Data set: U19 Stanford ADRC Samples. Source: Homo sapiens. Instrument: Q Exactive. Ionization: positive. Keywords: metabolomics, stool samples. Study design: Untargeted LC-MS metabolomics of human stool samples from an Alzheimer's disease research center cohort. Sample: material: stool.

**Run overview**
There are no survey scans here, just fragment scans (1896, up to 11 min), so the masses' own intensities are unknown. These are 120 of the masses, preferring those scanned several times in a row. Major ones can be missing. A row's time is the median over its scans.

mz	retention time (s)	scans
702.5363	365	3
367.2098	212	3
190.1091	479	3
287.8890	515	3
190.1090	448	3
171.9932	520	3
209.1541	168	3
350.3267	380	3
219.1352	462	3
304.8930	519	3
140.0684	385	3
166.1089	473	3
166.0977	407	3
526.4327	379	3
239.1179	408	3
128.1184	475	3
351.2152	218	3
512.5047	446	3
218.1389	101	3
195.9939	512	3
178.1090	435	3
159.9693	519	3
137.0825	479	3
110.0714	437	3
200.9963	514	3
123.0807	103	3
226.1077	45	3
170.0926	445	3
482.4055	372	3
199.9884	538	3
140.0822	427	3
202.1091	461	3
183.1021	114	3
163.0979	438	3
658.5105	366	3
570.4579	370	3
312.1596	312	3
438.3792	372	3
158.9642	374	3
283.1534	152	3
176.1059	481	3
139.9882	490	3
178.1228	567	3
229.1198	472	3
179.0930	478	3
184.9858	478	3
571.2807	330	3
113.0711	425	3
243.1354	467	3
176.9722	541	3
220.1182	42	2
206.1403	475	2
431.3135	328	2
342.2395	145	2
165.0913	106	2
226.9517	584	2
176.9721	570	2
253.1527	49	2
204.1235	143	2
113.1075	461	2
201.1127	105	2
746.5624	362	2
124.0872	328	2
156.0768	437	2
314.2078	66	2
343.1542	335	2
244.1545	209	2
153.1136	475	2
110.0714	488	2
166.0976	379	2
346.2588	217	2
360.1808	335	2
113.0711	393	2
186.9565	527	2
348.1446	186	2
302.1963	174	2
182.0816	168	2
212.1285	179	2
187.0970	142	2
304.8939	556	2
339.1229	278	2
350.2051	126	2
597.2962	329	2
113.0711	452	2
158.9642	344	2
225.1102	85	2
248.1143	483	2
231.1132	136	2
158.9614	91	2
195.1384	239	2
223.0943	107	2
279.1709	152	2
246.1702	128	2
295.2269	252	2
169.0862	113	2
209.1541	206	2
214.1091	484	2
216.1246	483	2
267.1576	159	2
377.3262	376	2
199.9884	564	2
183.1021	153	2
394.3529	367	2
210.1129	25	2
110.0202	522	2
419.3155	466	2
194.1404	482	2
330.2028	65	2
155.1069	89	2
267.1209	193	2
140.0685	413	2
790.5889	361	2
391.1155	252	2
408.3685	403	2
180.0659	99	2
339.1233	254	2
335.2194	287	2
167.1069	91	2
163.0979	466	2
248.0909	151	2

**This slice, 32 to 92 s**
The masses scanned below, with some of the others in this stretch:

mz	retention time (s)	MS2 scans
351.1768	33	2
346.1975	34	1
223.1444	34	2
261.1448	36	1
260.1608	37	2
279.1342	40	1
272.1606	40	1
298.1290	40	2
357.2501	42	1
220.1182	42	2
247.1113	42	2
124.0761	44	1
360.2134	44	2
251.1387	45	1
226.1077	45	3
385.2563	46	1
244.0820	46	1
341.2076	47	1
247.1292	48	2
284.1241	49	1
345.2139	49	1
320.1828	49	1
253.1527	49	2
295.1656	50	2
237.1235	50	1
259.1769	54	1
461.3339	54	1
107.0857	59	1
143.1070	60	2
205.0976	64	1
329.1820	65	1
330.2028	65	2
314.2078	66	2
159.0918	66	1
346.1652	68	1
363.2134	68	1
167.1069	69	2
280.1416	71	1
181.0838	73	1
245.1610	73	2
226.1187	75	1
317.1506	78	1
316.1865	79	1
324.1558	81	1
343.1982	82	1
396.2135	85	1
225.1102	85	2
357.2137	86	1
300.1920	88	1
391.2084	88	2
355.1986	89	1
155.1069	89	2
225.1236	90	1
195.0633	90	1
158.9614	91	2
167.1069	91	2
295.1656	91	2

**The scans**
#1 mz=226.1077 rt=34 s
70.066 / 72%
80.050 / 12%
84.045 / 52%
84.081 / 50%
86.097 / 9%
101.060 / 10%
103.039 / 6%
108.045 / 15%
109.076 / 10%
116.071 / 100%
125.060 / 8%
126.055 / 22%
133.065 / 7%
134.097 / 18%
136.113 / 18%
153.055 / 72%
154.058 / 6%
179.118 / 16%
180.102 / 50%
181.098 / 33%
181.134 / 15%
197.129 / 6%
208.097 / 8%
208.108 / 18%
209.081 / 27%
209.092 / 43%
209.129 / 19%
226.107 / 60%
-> C11H16NO4+; most likely C11H15NO4 as [M+H]+. No structure assigned.
Candidates for C11H15NO4 [M+H]+, with the chance of each: 3-methoxy-alpha-methyl-tyrosine, COc1cc(CC(C)(N)C(=O)O)ccc1O 0.12 | not listed 0.88
Peak assignments: 70.066 = C4H8N+ | 80.050 = C5H6N+ | 84.045 = C4H6NO+ | 84.081 = C5H10N+ | 86.097 = C5H12N+ | 101.060 = C5H9O2+ | 103.039 = C4H7O3+ | 108.045 = C6H6NO+ | 116.071 = C5H10NO2+ | 125.060 = C7H9O2+ | 126.055 = C6H8NO2+ | 133.065 = C9H9O+ loss of C2H7NO3 | 134.097 = C9H12N+ loss of C2H4O4 | 136.113 = C9H14N+ loss of C2H2O4 | 153.055 = C8H9O3+ loss of C3H7NO | 180.102 = C10H14NO2+ loss of CH2O2 | 208.097 = C11H14NO3+ loss of H2O | 209.081 = C11H13O4+ loss of NH3 | 226.107 = C11H16NO4+ precursor

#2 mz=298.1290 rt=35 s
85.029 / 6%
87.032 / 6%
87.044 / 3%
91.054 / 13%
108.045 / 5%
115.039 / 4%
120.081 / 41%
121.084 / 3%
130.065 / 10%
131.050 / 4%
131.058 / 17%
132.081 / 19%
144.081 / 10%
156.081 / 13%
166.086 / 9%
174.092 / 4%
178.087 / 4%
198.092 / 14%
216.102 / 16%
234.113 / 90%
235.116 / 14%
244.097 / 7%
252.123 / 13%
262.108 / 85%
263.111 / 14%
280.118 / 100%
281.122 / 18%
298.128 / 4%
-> Level 3: related to the [M+H]+ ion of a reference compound, O=CC(NC(Cc1ccccc1)C(=O)O)C(O)C(O)C(O)CO, with -CH2O (-30.0106 Da). 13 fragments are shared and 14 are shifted. Likely C14H19NO6, observed as [M+H]+. The link is tentative.
Peak assignments: 85.029 = C4H5O2+ | 87.044 = C4H7O2+ | 91.054 = C7H7+ | 120.081 = C8H10N+ | 130.065 = C9H8N+ | 131.050 = C9H7O+ | 132.081 = C9H10N+ | 144.081 = C10H10N+ | 156.081 = C11H10N+ | 166.086 = C9H12NO2+ | 174.092 = C11H12NO+ | 178.087 = C10H12NO2+ | 198.092 = C13H12NO+ | 216.102 = C13H14NO2+ | 234.113 = C13H16NO3+ loss of CH2O2 + H2O | 244.097 = C14H14NO3+ loss of 3 H2O | 252.123 = C13H18NO4+ loss of CH2O2 | 262.108 = C14H16NO4+ loss of 2 H2O | 280.118 = C14H18NO5+ loss of H2O | 298.128 = C14H20NO6+ precursor

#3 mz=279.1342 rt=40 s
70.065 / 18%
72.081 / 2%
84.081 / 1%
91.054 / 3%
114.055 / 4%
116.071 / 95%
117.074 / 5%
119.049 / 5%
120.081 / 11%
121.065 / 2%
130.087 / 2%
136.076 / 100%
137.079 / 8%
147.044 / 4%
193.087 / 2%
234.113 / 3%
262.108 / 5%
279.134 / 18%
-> [M+H]+ of tyrosyl-proline (C14H18N2O4); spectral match. NC(Cc1ccc(O)cc1)C(=O)N1CCCC1C(=O)O. Compound class: Carboxylic acids and derivatives.
Peak assignments: 70.065 = C4H8N+ pyrrolinium (proline/pyrrolidine immonium) | 72.081 = C4H10N+ | 84.081 = C5H10N+ | 91.054 = C7H7+ benzyl/tropylium | 114.055 = C5H8NO2+ | 116.071 = C5H10NO2+ | 119.049 = C8H7O+ | 120.081 = C8H10N+ phenylalanine immonium | 121.065 = C8H9O+ | 136.076 = C8H10NO+ tyrosine immonium | 147.044 = C9H7O2+ | 234.113 = C13H16NO3+ loss of CH3NO | 262.108 = C14H16NO4+ loss of NH3 | 279.134 = C14H19N2O4+ precursor

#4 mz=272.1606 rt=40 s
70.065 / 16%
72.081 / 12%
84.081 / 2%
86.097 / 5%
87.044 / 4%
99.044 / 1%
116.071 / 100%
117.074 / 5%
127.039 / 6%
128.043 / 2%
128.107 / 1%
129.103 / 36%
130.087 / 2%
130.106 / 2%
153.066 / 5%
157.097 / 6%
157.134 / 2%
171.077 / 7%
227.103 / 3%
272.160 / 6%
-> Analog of Valylproline (CC(C)C(N)C(=O)N1CCCC1C(=O)O); mass difference +57.0215, +C2H3NO. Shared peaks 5, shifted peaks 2. Formula C12H21N3O4, [M+H]+. The link is tentative.
Peak assignments: 70.065 = C4H8N+ | 72.081 = C4H10N+ | 84.081 = C5H10N+ | 86.097 = C5H12N+ | 116.071 = C5H10NO2+ | 129.103 = C6H13N2O+ | 130.087 = C6H12NO2+ | 227.103 = C10H15N2O4+ loss of C2H7N | 272.160 = C12H22N3O4+ precursor

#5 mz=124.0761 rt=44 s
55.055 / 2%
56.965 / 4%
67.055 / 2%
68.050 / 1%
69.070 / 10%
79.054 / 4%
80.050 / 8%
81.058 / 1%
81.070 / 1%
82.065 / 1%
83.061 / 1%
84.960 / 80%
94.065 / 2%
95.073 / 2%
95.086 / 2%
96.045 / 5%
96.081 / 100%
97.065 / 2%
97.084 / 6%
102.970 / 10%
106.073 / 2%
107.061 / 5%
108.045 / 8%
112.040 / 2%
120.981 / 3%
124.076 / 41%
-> Ion formula C7H10NO+; adduct and structure open.
Peak assignments: 69.070 = C5H9+ loss of C2HNO | 79.054 = C6H7+ loss of CH3NO | 80.050 = C5H6N+ loss of C2H4O | 96.045 = C5H6NO+ loss of C2H4 | 96.081 = C6H10N+ loss of CO | 108.045 = C6H6NO+ loss of CH4 | 124.076 = C7H10NO+ precursor

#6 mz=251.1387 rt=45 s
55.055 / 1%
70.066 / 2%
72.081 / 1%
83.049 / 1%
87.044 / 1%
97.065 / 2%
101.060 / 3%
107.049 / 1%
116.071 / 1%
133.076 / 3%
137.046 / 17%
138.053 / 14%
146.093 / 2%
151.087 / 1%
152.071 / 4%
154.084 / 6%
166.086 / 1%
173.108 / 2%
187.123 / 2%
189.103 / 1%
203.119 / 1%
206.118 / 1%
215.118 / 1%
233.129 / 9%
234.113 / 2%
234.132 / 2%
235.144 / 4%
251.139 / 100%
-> Ion formula C13H19N2O3+; adduct and structure open. This scan alone may not settle the call.

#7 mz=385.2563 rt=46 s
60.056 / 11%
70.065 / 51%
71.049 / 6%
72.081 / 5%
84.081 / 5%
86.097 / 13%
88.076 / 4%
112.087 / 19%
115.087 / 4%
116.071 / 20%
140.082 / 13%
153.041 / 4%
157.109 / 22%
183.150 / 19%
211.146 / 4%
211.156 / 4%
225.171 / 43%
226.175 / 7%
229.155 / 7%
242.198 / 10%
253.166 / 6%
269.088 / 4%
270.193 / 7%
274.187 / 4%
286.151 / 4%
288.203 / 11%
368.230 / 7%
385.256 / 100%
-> C17H33N6O4+; most likely C17H32N6O4 as [M+H]+. No structure assigned. Class: Carboxylic acids and derivatives.
Peak assignments: 70.065 = C4H8N+ | 71.049 = C4H7O+ | 72.081 = C4H10N+ | 84.081 = C5H10N+ | 86.097 = C5H12N+ | 88.076 = C4H10NO+ | 112.087 = C5H10N3+ | 115.087 = C5H11N2O+ | 116.071 = C5H10NO2+ | 140.082 = C6H10N3O+ | 153.041 = C5H5N4O2+ | 157.109 = C6H13N4O+ | 183.150 = C10H19N2O+ | 211.156 = C10H19N4O+ | 225.171 = C11H21N4O+ | 229.155 = C11H21N2O3+ | 242.198 = C11H24N5O+ | 253.166 = C12H21N4O2+ | 270.193 = C12H24N5O2+ | 274.187 = C11H24N5O3+ | 286.151 = C11H20N5O4+ loss of C6H13N | 288.203 = C12H26N5O3+ loss of C5H7NO | 368.230 = C17H30N5O4+ loss of NH3 | 385.256 = C17H33N6O4+ precursor

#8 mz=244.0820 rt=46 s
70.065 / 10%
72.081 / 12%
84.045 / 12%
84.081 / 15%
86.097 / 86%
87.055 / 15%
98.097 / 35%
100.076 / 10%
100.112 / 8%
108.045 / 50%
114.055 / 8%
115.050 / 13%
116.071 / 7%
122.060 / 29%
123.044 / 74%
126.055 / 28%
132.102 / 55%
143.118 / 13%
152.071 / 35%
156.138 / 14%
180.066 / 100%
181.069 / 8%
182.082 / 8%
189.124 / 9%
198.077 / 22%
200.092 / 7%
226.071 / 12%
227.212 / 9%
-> C10H14NO6+; most likely C10H13NO6 as [M+H]+. No structure assigned. Class: Carboxylic acids and derivatives.
Candidates for C10H13NO6 [M+H]+, with the chance of each: 2-(2,6-dioxopiperidin-1-yl)pentanedioic acid, O=C(O)CCC(C(=O)O)N1C(=O)CCCC1=O 0.09 | Cc1cc(O)n(C(CCC(=O)O)C(=O)O)c1O (in silico) 0.04 | not listed 0.87
Peak assignments: 70.065 = C4H8N+ | 72.081 = C4H10N+ | 84.045 = C4H6NO+ | 84.081 = C5H10N+ | 98.097 = C6H12N+ | 100.076 = C5H10NO+ | 108.045 = C6H6NO+ | 114.055 = C5H8NO2+ | 116.071 = C5H10NO2+ | 122.060 = C7H8NO+ | 123.044 = C7H7O2+ | 126.055 = C6H8NO2+ | 152.071 = C8H10NO2+ loss of C2H4O4 | 180.066 = C9H10NO3+ loss of CH2O2 + H2O | 182.082 = C9H12NO3+ loss of CH2O3 | 198.077 = C9H12NO4+ loss of CH2O2 | 200.092 = C9H14NO4+ loss of CO2 | 226.071 = C10H12NO5+ loss of H2O

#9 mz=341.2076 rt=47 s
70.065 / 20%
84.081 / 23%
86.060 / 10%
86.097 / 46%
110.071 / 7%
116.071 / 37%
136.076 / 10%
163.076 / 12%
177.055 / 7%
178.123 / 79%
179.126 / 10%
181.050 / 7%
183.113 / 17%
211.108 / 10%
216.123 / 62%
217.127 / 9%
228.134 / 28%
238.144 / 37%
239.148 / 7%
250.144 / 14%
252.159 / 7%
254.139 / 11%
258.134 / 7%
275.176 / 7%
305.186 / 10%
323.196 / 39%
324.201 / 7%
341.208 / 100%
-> C17H29N2O5+; most likely C17H28N2O5 as [M+H]+. No structure assigned.
Peak assignments: 70.065 = C4H8N+ | 84.081 = C5H10N+ | 86.060 = C4H8NO+ | 86.097 = C5H12N+ | 116.071 = C5H10NO2+ | 136.076 = C8H10NO+ | 163.076 = C10H11O2+ | 177.055 = C10H9O3+ | 178.123 = C11H16NO+ | 181.050 = C9H9O4+ | 183.113 = C9H15N2O2+ | 211.108 = C10H15N2O3+ | 216.123 = C10H18NO4+ | 238.144 = C13H20NO3+ | 250.144 = C14H20NO3+ loss of C3H9NO2 | 252.159 = C14H22NO3+ loss of C3H7NO2 | 254.139 = C13H20NO4+ loss of C4H9NO | 258.134 = C12H20NO5+ loss of C5H9N | 275.176 = C16H23N2O2+ | 305.186 = C17H25N2O3+ loss of 2 H2O | 323.196 = C17H27N2O4+ loss of H2O | 341.208 = C17H29N2O5+ precursor

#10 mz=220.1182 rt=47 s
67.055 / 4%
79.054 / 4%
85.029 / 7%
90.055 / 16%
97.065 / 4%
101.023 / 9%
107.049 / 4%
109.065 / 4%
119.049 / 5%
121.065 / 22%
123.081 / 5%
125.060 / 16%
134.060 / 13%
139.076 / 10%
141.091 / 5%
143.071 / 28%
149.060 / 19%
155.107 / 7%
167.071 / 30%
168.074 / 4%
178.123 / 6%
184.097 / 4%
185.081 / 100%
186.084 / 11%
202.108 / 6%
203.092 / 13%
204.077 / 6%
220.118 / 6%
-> C9H18NO5+; most likely C9H17NO5 as [M+H]+. No structure assigned.
Candidates for C9H17NO5 [M+H]+, with the chance of each: pantothenic acid, CC(C)(CO)C(O)C(=O)NCCC(=O)O 0.27 | not listed 0.73
Peak assignments: 85.029 = C4H5O2+ | 90.055 = C3H8NO2+ | 101.023 = C4H5O3+ | 107.049 = C7H7O+ | 109.065 = C7H9O+ | 119.049 = C8H7O+ | 121.065 = C8H9O+ | 123.081 = C8H11O+ | 125.060 = C7H9O2+ | 134.060 = C8H8NO+ | 139.076 = C8H11O2+ | 141.091 = C8H13O2+ loss of CH5NO3 | 143.071 = C7H11O3+ loss of C2H7NO2 | 149.060 = C9H9O2+ | 167.071 = C9H11O3+ loss of 2 H2O + NH3 | 185.081 = C9H13O4+ loss of H2O + NH3 | 202.108 = C9H16NO4+ loss of H2O | 203.092 = C9H15O5+ loss of NH3 | 220.118 = C9H18NO5+ precursor

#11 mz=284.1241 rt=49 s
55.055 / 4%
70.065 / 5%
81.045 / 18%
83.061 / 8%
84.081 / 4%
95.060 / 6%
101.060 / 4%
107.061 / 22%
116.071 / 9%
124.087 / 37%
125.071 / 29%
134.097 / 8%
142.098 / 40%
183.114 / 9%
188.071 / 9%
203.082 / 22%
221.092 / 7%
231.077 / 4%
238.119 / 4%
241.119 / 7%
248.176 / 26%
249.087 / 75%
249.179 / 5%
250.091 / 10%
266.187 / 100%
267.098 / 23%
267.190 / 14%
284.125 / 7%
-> Tentative composition C12H18N3O5+.
Peak assignments: 55.055 = C4H7+ | 70.065 = C4H8N+ | 81.045 = C4H5N2+ | 83.061 = C4H7N2+ | 84.081 = C5H10N+ | 95.060 = C5H7N2+ | 107.061 = C6H7N2+ | 116.071 = C5H10NO2+ | 124.087 = C6H10N3+ | 125.071 = C6H9N2O+ | 134.097 = C9H12N+ | 142.098 = C6H12N3O+ | 183.114 = C9H15N2O2+ | 188.071 = C11H10NO2+ | 203.082 = C11H11N2O2+ | 221.092 = C11H13N2O3+ loss of CH5NO2 | 231.077 = C12H11N2O3+ loss of 2 H2O + NH3 | 238.119 = C11H16N3O3+ loss of CH2O2 | 241.119 = C11H17N2O4+ loss of HNCO | 249.087 = C12H13N2O4+ loss of H2O + NH3 | 267.098 = C12H15N2O5+ loss of NH3 | 284.125 = C12H18N3O5+ precursor

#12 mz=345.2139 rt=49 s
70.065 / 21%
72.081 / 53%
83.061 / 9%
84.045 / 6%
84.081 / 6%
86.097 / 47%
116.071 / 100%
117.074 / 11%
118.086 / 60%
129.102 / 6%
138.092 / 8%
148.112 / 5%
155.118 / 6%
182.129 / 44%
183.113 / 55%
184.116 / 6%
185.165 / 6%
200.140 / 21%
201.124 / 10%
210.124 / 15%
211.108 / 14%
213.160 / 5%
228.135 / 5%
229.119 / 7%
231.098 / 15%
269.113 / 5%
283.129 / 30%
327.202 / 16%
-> C15H29N4O5+; most likely C15H28N4O5 as [M+H]+. No structure assigned.
Candidates for C15H28N4O5 [M+H]+, with the chance of each: Gln-Val-Val, CC(C)C(NC(=O)C(NC(=O)C(N)CCC(N)=O)C(C)C)C(=O)O 0.24 | not listed 0.76
Peak assignments: 70.065 = C4H8N+ | 72.081 = C4H10N+ | 83.061 = C4H7N2+ | 84.045 = C4H6NO+ | 84.081 = C5H10N+ | 86.097 = C5H12N+ | 116.071 = C5H10NO2+ | 118.086 = C5H12NO2+ | 129.102 = C6H13N2O+ | 138.092 = C8H12NO+ | 148.112 = C10H14N+ | 155.118 = C8H15N2O+ | 182.129 = C9H16N3O+ | 183.113 = C9H15N2O2+ | 185.165 = C10H21N2O+ | 200.140 = C9H18N3O2+ | 201.124 = C9H17N2O3+ | 210.124 = C10H16N3O2+ | 211.108 = C10H15N2O3+ | 213.160 = C11H21N2O2+ | 228.135 = C10H18N3O3+ | 229.119 = C10H17N2O4+ | 231.098 = C9H15N2O5+ | 327.202 = C15H27N4O4+ loss of H2O

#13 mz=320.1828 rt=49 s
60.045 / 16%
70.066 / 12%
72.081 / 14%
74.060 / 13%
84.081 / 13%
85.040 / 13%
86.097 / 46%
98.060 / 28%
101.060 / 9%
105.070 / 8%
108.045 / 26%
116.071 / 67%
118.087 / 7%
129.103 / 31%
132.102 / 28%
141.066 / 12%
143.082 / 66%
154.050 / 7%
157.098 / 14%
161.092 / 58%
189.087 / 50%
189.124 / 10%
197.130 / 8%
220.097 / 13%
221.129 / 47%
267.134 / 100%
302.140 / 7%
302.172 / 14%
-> C13H26N3O6+; most likely C13H25N3O6 as [M+H]+. No structure assigned. Class: Carboxylic acids and derivatives.
Candidates for C13H25N3O6 [M+H]+, with the chance of each: Ser-Thr-Ile, CCC(C)C(NC(=O)C(NC(=O)C(N)CO)C(C)O)C(=O)O 0.11 | Ser-Thr-Leu, CC(C)CC(NC(=O)C(NC(=O)C(N)CO)C(C)O)C(=O)O 0.09 | not listed 0.80
Peak assignments: 60.045 = C2H6NO+ | 70.066 = C4H8N+ | 72.081 = C4H10N+ | 74.060 = C3H8NO+ | 84.081 = C5H10N+ | 85.040 = C3H5N2O+ | 86.097 = C5H12N+ | 98.060 = C5H8NO+ | 101.060 = C5H9O2+ | 105.070 = C8H9+ | 108.045 = C6H6NO+ | 116.071 = C5H10NO2+ | 118.087 = C5H12NO2+ | 129.103 = C6H13N2O+ | 132.102 = C6H14NO2+ | 141.066 = C6H9N2O2+ | 143.082 = C6H11N2O2+ | 154.050 = C7H8NO3+ | 157.098 = C7H13N2O2+ | 161.092 = C6H13N2O3+ | 189.087 = C7H13N2O4+ | 189.124 = C8H17N2O3+ | 197.130 = C10H17N2O2+ | 220.097 = C12H14NO3+ | 221.129 = C12H17N2O2+ | 267.134 = C13H19N2O4+ loss of 2 H2O + NH3 | 302.172 = C13H24N3O5+ loss of H2O

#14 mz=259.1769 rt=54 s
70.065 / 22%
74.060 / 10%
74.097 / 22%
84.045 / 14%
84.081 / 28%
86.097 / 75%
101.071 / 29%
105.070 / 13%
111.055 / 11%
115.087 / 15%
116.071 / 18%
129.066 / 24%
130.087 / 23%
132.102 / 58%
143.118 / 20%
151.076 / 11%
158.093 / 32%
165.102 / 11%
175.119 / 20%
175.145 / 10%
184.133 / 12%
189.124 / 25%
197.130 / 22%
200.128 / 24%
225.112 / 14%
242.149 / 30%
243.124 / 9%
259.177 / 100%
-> C11H23N4O3+; most likely C11H22N4O3 as [M+H]+. No structure assigned. Class: Carboxylic acids and derivatives.
Peak assignments: 70.065 = C4H8N+ | 74.060 = C3H8NO+ | 74.097 = C4H12N+ | 84.045 = C4H6NO+ | 84.081 = C5H10N+ | 86.097 = C5H12N+ | 101.071 = C4H9N2O+ | 105.070 = C8H9+ | 111.055 = C5H7N2O+ | 115.087 = C5H11N2O+ | 116.071 = C5H10NO2+ | 129.066 = C5H9N2O2+ | 130.087 = C6H12NO2+ | 132.102 = C6H14NO2+ | 143.118 = C7H15N2O+ | 151.076 = C9H11O2+ | 158.093 = C6H12N3O2+ | 165.102 = C9H13N2O+ | 175.119 = C6H15N4O2+ loss of C5H8O | 175.145 = C8H19N2O2+ loss of C3H4N2O | 184.133 = C10H18NO2+ loss of CH5N3O | 189.124 = C8H17N2O3+ loss of C3H6N2 | 197.130 = C10H17N2O2+ loss of CH6N2O | 200.128 = C10H18NO3+ loss of CH5N3 | 242.149 = C11H20N3O3+ loss of NH3 | 259.177 = C11H23N4O3+ precursor

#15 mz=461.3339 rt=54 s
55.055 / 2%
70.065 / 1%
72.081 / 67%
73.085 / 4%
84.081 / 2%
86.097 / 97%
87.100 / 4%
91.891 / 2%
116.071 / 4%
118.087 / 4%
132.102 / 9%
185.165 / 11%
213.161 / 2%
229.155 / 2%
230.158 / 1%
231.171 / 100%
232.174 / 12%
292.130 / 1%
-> Ion formula C22H45N4O6+; adduct and structure open. Class: Carboxylic acids and derivatives.
Peak assignments: 72.081 = C4H10N+ | 86.097 = C5H12N+ | 132.102 = C6H14NO2+ | 185.165 = C10H21N2O+ | 231.171 = C11H23N2O3+

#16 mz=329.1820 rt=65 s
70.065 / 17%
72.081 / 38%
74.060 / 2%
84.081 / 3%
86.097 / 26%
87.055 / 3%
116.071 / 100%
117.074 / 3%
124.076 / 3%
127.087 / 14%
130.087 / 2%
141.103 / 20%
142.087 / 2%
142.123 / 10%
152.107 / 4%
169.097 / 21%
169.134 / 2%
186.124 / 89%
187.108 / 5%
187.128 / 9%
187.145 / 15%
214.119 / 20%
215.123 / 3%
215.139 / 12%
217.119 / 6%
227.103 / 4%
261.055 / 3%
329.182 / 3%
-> Tentatively Asn-Val-Pro, CC(C)C(NC(=O)C(N)CC(N)=O)C(=O)N1CCCC1C(=O)O or a related isomer (C14H24N4O5, [M+H]+). Class: Carboxylic acids and derivatives.
Peak assignments: 70.065 = C4H8N+ | 72.081 = C4H10N+ | 86.097 = C5H12N+ | 116.071 = C5H10NO2+ | 127.087 = C6H11N2O+ | 141.103 = C7H13N2O+ | 142.123 = C8H16NO+ | 169.097 = C8H13N2O2+ | 186.124 = C8H16N3O2+ | 187.108 = C8H15N2O3+ | 187.145 = C9H19N2O2+ | 214.119 = C9H16N3O3+ | 215.139 = C10H19N2O3+ | 217.119 = C9H17N2O4+ | 329.182 = C14H25N4O5+ precursor

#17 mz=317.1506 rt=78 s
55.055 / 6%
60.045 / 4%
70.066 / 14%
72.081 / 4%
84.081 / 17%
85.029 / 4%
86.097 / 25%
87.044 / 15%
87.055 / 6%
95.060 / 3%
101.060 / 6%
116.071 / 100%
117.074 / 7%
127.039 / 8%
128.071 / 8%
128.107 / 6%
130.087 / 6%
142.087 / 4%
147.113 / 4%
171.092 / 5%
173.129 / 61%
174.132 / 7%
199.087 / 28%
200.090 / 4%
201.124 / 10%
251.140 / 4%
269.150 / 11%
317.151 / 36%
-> Candidate ion formulas, none certain: C17H21N2O4+ 0.28. Fragments with one fitting formula: 130.087 C6H12NO2+, 128.107 C7H14NO+, 128.071 C6H10NO2+, 127.039 C6H7O3+, 116.071 C5H10NO2+, 101.060 C5H9O2+, 87.055 C3H7N2O+, 87.044 C4H7O2+, 86.097 C5H12N+, 84.081 C5H10N+, 70.066 C4H8N+, 55.055 C4H7+.

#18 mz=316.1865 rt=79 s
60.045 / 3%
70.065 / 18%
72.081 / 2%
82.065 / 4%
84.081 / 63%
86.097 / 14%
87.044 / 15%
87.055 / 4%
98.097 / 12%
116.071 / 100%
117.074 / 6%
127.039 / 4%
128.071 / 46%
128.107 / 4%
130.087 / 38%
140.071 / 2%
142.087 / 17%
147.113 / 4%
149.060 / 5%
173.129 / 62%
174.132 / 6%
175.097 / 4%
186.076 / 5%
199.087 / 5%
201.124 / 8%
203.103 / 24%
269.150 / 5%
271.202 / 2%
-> Tentatively Leu-Ser-Pro, CC(C)CC(N)C(=O)NC(CO)C(=O)N1CCCC1C(=O)O or a related isomer (C14H25N3O5, [M+H]+). Class: Carboxylic acids and derivatives.
Peak assignments: 70.065 = C4H8N+ | 82.065 = C5H8N+ | 84.081 = C5H10N+ | 86.097 = C5H12N+ | 87.044 = C4H7O2+ | 87.055 = C3H7N2O+ | 98.097 = C6H12N+ | 116.071 = C5H10NO2+ | 128.071 = C6H10NO2+ | 128.107 = C7H14NO+ | 130.087 = C6H12NO2+ | 142.087 = C7H12NO2+ | 147.113 = C6H15N2O2+ | 149.060 = C9H9O2+ | 173.129 = C8H17N2O2+ | 186.076 = C8H12NO4+ | 199.087 = C12H11N2O+ | 201.124 = C9H17N2O3+ | 203.103 = C8H15N2O4+ | 269.150 = C13H21N2O4+ loss of CH5NO

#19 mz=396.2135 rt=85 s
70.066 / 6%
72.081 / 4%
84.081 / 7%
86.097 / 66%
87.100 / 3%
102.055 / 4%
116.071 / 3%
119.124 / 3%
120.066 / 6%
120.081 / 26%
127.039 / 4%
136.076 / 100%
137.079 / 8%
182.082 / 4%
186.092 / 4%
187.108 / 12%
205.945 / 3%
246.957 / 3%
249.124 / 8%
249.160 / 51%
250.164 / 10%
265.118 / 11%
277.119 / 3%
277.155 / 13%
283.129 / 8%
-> Tentatively Leu-Tyr-Thr, CC(C)CC(N)C(=O)NC(Cc1ccc(O)cc1)C(=O)NC(C(=O)O)C(C)O or a related isomer (C19H29N3O6, [M+H]+).
Peak assignments: 70.066 = C4H8N+ | 84.081 = C5H10N+ | 86.097 = C5H12N+ | 102.055 = C4H8NO2+ | 120.066 = C4H10NO3+ | 120.081 = C8H10N+ | 136.076 = C8H10NO+ | 182.082 = C9H12NO3+ | 187.108 = C8H15N2O3+ | 249.124 = C13H17N2O3+ | 249.160 = C14H21N2O2+ | 265.118 = C13H17N2O4+ | 277.155 = C15H21N2O3+ | 283.129 = C13H19N2O5+

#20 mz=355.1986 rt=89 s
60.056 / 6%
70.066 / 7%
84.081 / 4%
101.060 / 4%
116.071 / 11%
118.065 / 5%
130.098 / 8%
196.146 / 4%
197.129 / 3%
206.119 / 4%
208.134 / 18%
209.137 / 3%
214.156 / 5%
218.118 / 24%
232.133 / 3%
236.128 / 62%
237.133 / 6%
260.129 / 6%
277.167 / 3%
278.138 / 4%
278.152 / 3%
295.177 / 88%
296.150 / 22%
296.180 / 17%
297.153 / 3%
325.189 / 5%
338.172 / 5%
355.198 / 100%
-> Candidate ion formulas, none certain: C16H27N4O5+ 0.74. Top candidate: [M+H]+ of C16H26N4O5. Assuming C16H27N4O5+: assigned product ions: 338.172 C16H24N3O5+, 325.189 C15H25N4O4+, 296.150 C15H22NO5+, 295.177 C14H23N4O3+, 278.138 C15H20NO4+, 260.129 C15H18NO3+, 236.128 C13H18NO3+, 218.118 C13H16NO2+, 214.156 C10H20N3O2+, 208.134 C12H18NO2+, 206.119 C12H16NO2+, 196.146 C10H18N3O+, 130.098 C5H12N3O+, 118.065 C8H8N+, 116.071 C5H10NO2+, 101.060 C5H9O2+, 84.081 C5H10N+, 70.066 C4H8N+. Losses from the precursor: C2H4O2 to 295.177.

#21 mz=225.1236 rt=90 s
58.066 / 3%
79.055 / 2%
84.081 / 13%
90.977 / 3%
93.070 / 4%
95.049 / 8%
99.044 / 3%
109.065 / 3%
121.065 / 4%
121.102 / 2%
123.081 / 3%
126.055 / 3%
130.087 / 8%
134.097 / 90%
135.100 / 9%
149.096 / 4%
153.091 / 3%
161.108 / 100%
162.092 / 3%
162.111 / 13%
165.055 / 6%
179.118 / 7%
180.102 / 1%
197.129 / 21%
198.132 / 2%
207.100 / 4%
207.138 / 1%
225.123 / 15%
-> C11H17N2O3+; most likely C11H16N2O3 as [M+H]+. No structure assigned. Class: Carboxylic acids and derivatives.
Peak assignments: 84.081 = C5H10N+ | 95.049 = C6H7O+ | 121.065 = C8H9O+ | 130.087 = C6H12NO2+ loss of C5H5NO | 134.097 = C9H12N+ loss of C2H5NO3 | 161.108 = C10H13N2+ loss of CH2O2 + H2O | 165.055 = C9H9O3+ loss of C2H8N2 | 179.118 = C10H15N2O+ loss of CH2O2 | 197.129 = C10H17N2O2+ loss of CO | 225.123 = C11H17N2O3+ precursor

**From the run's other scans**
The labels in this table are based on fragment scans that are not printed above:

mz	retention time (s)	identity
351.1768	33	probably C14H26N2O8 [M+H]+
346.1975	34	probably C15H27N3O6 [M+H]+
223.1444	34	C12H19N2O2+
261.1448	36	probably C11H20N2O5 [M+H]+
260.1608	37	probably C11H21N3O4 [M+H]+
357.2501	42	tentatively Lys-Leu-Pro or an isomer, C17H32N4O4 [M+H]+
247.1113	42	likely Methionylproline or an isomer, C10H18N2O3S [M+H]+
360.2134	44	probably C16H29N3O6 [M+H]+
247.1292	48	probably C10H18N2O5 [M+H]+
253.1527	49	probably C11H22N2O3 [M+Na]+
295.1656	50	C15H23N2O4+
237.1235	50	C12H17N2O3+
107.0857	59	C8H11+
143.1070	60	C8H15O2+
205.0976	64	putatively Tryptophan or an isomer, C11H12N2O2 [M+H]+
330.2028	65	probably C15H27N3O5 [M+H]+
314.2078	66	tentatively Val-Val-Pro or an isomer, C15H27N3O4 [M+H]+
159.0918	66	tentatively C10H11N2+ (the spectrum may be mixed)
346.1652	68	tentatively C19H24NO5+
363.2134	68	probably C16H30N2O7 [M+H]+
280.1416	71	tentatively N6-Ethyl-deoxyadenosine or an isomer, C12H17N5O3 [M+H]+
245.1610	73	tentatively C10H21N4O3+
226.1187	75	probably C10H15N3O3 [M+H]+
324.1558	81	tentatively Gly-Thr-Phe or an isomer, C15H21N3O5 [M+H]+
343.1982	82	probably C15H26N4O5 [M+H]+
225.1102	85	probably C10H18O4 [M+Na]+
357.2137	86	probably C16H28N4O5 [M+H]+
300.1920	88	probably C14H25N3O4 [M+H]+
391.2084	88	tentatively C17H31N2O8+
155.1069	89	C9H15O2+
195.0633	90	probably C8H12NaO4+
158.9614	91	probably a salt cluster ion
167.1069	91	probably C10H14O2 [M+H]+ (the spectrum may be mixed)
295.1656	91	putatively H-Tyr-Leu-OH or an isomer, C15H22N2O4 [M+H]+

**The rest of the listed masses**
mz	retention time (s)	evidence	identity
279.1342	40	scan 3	putatively tyrosyl-proline, C14H18N2O4 [M+H]+
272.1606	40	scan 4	probably C12H21N3O4 [M+H]+
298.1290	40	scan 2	probably C14H19NO6 [M+H]+
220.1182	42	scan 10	probably C9H17NO5 [M+H]+
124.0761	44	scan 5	C7H10NO+
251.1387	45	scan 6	probably C13H19N2O3+
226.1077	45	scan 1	probably C11H15NO4 [M+H]+
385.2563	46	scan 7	probably C17H32N6O4 [M+H]+
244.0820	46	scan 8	probably C10H13NO6 [M+H]+
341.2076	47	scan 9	probably C17H28N2O5 [M+H]+
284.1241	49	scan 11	tentatively C12H18N3O5+
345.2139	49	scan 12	probably C15H28N4O5 [M+H]+
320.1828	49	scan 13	probably C13H25N3O6 [M+H]+
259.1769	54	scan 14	probably C11H22N4O3 [M+H]+
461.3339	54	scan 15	C22H45N4O6+
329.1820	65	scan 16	tentatively Asn-Val-Pro or an isomer, C14H24N4O5 [M+H]+
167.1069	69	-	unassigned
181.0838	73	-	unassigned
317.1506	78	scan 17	unassigned
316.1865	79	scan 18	tentatively Leu-Ser-Pro or an isomer, C14H25N3O5 [M+H]+
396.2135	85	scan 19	tentatively Leu-Tyr-Thr or an isomer, C19H29N3O6 [M+H]+
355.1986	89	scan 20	unassigned
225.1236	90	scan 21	probably C11H16N2O3 [M+H]+